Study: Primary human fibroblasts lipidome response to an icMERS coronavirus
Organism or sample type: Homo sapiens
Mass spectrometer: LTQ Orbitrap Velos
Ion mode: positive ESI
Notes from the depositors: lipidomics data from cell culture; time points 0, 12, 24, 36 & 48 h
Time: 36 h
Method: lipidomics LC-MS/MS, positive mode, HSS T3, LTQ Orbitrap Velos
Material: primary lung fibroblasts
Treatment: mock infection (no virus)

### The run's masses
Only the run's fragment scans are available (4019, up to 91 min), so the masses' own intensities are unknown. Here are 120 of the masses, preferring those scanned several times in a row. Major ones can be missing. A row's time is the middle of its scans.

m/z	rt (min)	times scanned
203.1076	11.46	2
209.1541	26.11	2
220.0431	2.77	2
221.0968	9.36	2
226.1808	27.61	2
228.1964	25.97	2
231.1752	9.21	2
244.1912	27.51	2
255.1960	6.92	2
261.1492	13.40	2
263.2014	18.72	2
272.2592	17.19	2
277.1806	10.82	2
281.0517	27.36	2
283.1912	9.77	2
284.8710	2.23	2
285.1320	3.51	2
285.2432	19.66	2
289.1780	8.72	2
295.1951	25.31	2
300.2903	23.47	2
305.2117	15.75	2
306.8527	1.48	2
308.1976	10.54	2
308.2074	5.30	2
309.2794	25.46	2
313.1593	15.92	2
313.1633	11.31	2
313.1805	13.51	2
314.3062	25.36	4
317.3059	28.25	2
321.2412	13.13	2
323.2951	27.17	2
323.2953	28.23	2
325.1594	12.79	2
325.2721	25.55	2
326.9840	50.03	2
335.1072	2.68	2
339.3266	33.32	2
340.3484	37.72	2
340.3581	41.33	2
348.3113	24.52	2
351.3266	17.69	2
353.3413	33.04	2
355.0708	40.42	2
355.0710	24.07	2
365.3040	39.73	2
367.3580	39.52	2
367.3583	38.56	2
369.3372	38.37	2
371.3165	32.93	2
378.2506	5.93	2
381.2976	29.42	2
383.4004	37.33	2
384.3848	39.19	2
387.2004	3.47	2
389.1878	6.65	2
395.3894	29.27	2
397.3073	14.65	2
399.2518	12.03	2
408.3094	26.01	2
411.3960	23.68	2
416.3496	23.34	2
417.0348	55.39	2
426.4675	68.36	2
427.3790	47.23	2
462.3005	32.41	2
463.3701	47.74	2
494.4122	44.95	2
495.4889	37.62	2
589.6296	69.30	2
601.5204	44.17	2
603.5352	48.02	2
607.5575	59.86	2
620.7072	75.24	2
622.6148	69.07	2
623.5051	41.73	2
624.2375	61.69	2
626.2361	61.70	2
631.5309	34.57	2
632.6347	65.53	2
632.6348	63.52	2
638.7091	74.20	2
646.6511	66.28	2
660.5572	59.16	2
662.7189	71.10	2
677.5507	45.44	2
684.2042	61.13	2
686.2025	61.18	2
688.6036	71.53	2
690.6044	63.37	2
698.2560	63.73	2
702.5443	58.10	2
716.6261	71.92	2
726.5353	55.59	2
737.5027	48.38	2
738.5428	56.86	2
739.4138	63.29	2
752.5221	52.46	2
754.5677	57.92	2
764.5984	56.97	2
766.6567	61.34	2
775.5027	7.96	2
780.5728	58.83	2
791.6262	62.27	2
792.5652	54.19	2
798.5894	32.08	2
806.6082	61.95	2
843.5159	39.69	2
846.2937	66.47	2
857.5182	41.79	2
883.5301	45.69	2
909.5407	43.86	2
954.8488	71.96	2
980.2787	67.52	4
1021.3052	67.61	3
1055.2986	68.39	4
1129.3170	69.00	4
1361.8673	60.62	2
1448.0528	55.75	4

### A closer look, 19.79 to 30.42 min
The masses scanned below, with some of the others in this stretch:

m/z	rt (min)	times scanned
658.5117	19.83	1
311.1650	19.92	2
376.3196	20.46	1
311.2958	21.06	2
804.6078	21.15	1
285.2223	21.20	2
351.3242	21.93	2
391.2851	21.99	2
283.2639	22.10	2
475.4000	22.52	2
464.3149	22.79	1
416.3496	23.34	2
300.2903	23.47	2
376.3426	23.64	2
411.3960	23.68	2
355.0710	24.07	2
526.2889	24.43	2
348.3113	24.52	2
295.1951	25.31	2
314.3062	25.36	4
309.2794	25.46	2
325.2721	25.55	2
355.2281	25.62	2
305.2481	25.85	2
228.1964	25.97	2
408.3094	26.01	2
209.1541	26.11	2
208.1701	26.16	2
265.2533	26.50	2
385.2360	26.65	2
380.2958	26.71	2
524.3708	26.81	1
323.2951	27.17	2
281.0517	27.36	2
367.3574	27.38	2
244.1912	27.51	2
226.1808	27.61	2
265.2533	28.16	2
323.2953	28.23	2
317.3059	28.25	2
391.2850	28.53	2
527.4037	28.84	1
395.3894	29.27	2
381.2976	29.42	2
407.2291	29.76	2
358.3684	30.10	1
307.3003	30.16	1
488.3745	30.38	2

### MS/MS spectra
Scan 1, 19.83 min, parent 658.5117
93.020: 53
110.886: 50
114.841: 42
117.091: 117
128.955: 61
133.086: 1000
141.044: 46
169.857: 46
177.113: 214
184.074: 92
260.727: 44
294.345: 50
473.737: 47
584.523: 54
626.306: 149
Fragments with one fitting formula: 133.086 C6H13O3+, 117.091 C6H13O2+. No confident formula. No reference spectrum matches.

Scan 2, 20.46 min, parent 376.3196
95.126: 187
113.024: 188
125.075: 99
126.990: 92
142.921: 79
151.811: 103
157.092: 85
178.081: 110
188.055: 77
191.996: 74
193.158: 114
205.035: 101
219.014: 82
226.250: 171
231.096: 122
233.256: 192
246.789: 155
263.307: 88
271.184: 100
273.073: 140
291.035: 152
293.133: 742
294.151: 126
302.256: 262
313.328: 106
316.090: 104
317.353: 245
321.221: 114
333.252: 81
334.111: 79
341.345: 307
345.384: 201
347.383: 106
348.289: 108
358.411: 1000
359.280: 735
Mass differences fit C2H4 to 348.289. Fragments with one fitting formula: 113.024 C5H5O3+. No confident formula. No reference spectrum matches.

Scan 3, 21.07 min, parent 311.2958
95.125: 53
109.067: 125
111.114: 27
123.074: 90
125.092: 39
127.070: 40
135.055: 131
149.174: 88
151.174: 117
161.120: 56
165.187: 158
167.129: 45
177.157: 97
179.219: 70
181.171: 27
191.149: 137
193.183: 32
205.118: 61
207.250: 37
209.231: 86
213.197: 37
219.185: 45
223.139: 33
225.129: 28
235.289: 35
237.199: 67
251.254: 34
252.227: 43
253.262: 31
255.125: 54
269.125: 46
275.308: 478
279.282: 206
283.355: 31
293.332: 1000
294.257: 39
Composition C20H39O2+; not identified further. This scan alone may not settle the call. Much of the strong signal is not assigned to this ion.

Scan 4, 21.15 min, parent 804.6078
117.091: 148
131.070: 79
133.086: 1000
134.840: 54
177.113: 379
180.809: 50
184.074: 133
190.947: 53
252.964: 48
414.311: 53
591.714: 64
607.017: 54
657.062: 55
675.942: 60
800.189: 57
C40H86NO14+; most likely C40H82O14 as [M+NH4]+. No structure assigned. Confidence 0.84. Likely class: Organooxygen compounds.
Chance of each structure for C40H82O14 [M+NH4]+: CCCCCCCCCCCCCCOCCOCCOCCOCCOCCOCCOCCOCCOCCOCCOCCOCCOCCO: 51% | not listed: 49%
Annotated peaks: 117.091 C6H13O2+ | 131.070 C6H11O3+ | 133.086 C6H13O3+ | 177.113 C8H17O4+

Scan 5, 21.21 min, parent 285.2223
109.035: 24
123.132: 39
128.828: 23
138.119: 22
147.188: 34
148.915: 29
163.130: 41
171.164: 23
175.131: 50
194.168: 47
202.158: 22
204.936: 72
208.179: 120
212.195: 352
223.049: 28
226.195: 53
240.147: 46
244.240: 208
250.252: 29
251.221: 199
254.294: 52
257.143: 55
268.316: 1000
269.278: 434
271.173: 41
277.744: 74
Best ion formula, uncertain: C20H29O+. This scan alone may not settle the call. Much of the strong signal is not assigned to this ion.

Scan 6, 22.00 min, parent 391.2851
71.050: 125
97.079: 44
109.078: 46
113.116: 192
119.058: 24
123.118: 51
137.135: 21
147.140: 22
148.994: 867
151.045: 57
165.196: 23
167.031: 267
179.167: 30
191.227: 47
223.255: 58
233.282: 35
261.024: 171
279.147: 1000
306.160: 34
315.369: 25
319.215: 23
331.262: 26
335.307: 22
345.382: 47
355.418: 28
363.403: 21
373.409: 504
C24H39O4+; most likely C24H38O4 as [M+H]+. No structure assigned. Much of the strong signal is not assigned to this ion.

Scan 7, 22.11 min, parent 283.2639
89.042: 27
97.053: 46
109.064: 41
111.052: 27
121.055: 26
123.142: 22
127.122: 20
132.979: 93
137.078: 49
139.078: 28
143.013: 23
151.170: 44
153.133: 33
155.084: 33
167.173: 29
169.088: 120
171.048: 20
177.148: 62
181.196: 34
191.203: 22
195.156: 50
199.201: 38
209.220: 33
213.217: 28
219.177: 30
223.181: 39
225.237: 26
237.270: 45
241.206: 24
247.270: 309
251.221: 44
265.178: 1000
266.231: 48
Composition C18H35O2+; not identified further. This scan alone may not settle the call. Much of the strong signal is not assigned to this ion.

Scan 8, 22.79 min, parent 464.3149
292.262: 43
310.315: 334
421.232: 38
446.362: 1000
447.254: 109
Composition C23H47NO6P+; not identified further. This scan alone may not settle the call. Much of the strong signal is not assigned to this ion.

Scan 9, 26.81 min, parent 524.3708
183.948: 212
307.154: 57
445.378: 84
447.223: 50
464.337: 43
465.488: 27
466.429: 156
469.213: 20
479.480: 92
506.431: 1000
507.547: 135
Best ion formula, uncertain: C26H55NO7P+. This scan alone may not settle the call. Much of the strong signal is not assigned to this ion.

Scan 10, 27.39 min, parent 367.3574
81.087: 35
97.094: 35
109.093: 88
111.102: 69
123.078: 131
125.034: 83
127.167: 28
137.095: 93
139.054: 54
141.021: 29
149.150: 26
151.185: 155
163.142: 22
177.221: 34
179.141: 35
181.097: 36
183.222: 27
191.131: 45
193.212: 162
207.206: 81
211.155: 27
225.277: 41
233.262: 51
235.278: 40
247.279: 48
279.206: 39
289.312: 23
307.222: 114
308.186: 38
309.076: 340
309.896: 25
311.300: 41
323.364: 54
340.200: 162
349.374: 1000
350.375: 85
Composition C24H47O2+; not identified further. This scan alone may not settle the call. Much of the strong signal is not assigned to this ion.

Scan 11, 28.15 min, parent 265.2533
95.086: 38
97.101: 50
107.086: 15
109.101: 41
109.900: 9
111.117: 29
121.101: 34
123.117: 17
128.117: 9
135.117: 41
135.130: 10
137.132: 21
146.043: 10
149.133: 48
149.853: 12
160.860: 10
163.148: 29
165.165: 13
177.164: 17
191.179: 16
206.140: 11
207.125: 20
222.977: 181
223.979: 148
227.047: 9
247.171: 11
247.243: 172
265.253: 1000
Composition C18H33O+; not identified further. Confidence 1.00. Likely class: Fatty Acyls.
Annotated peaks: 95.086 C7H11+ (C11H22O lost) | 97.101 C7H13+ (C11H20O lost) | 107.086 C8H11+ (C10H22O lost) | 109.101 C8H13+ (C10H20O lost) | 111.117 C8H15+ (C10H18O lost) | 121.101 C9H13+ (C9H20O lost) | 123.117 C9H15+ (C9H18O lost) | 135.117 C10H15+ (C8H18O lost) | 137.132 C10H17+ (C8H16O lost) | 149.133 C11H17+ (C7H16O lost) | 163.148 C12H19+ (C6H14O lost) | 177.164 C13H21+ (C5H12O lost) | 191.179 C14H23+ (C4H10O lost) | 247.243 C18H31+ (H2O lost) | 265.253 C18H33O+ precursor

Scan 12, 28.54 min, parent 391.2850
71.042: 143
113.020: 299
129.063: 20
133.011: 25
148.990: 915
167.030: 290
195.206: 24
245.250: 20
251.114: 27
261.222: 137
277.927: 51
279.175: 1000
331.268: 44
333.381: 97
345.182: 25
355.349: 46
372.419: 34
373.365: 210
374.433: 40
Best ion formula, uncertain: C24H39O4+. Much of the strong signal is not assigned to this ion.

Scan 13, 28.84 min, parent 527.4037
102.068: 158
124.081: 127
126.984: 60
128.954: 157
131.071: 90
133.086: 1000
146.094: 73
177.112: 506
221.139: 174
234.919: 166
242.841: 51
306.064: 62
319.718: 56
Fragments with one fitting formula: 133.086 C6H13O3+, 131.071 C6H11O3+. No confident formula. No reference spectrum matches.

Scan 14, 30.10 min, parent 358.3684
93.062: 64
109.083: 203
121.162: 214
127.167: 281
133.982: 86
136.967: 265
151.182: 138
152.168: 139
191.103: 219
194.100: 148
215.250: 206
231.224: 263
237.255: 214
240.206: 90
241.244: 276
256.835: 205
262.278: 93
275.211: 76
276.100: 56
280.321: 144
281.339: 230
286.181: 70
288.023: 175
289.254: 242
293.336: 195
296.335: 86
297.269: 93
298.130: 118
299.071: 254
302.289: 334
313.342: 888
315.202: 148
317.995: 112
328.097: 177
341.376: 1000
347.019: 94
Best ion formula, uncertain: C22H48NO2+. Much of the strong signal is not assigned to this ion.

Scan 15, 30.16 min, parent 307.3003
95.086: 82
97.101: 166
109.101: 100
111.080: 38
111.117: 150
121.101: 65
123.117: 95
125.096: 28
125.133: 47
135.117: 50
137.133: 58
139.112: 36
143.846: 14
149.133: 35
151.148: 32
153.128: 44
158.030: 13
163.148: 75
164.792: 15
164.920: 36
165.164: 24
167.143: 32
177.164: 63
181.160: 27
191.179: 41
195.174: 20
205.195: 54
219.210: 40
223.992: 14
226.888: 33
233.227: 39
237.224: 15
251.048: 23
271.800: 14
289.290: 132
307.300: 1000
Composition C21H39O+; not identified further. Confidence 1.00.
Annotated peaks: 95.086 C7H11+ | 97.101 C7H13+ | 109.101 C8H13+ (C13H26O lost) | 111.080 C7H11O+ (C14H28 lost) | 111.117 C8H15+ (C13H24O lost) | 121.101 C9H13+ (C12H26O lost) | 123.117 C9H15+ (C12H24O lost) | 125.096 C8H13O+ (C13H26 lost) | 125.133 C9H17+ (C12H22O lost) | 135.117 C10H15+ (C11H24O lost) | 137.133 C10H17+ (C11H22O lost) | 139.112 C9H15O+ (C12H24 lost) | 149.133 C11H17+ (C10H22O lost) | 151.148 C11H19+ (C10H20O lost) | 153.128 C10H17O+ (C11H22 lost) | 163.148 C12H19+ (C9H20O lost) | 165.164 C12H21+ (C9H18O lost) | 167.143 C11H19O+ (C10H20 lost) | 177.164 C13H21+ (C8H18O lost) | 181.160 C12H21O+ (C9H18 lost) | 191.179 C14H23+ (C7H16O lost) | 195.174 C13H23O+ (C8H16 lost) | 205.195 C15H25+ (C6H14O lost) | 233.227 C17H29+ (C4H10O lost) | 289.290 C21H37+ (H2O lost) | 307.300 C21H39O+ precursor

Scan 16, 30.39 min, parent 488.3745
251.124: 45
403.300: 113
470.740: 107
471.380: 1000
Best ion formula, uncertain: C30H50NO4+. Much of the strong signal is not assigned to this ion.

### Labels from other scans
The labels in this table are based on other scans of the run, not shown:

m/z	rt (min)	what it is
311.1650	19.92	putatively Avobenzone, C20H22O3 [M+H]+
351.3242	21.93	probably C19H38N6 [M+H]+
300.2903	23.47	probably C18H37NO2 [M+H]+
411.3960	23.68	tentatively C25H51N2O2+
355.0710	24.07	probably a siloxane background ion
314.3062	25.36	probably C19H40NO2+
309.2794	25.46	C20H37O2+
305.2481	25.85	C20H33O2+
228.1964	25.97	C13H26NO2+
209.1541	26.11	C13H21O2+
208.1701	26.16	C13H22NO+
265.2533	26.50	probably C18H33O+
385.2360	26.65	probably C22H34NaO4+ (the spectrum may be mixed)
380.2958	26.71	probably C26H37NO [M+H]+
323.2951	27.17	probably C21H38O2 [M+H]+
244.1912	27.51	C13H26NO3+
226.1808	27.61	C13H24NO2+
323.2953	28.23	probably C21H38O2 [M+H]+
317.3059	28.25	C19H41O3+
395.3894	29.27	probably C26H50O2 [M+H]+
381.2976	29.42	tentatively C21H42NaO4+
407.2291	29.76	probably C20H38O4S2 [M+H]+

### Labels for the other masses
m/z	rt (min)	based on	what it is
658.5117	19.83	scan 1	unlabelled
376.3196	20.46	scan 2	unlabelled
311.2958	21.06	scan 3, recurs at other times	probably C20H39O2+ (the spectrum may be mixed) (perhaps background, or a peak's tail)
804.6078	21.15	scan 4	probably C40H82O14 [M+NH4]+
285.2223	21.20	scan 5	tentatively C20H29O+ (the spectrum may be mixed)
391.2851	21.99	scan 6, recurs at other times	probably C24H38O4 [M+H]+ (the spectrum may be mixed) (perhaps background, or a peak's tail)
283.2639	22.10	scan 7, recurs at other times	probably C18H35O2+ (the spectrum may be mixed) (perhaps background, or a peak's tail)
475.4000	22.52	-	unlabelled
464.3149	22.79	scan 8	probably C23H47NO6P+ (the spectrum may be mixed)
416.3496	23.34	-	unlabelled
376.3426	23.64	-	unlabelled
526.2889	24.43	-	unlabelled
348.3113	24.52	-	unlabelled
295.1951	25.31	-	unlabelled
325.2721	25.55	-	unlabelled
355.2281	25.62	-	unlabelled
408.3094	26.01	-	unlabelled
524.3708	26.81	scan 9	tentatively C26H55NO7P+ (the spectrum may be mixed)
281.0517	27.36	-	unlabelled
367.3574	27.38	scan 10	probably C24H47O2+ (the spectrum may be mixed)
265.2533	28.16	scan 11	C18H33O+
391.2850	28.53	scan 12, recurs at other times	tentatively C24H39O4+ (the spectrum may be mixed) (perhaps background, or a peak's tail)
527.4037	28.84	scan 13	unlabelled
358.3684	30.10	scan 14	tentatively C22H48NO2+ (the spectrum may be mixed)
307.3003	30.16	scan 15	C21H39O+
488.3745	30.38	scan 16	tentatively C30H50NO4+ (the spectrum may be mixed)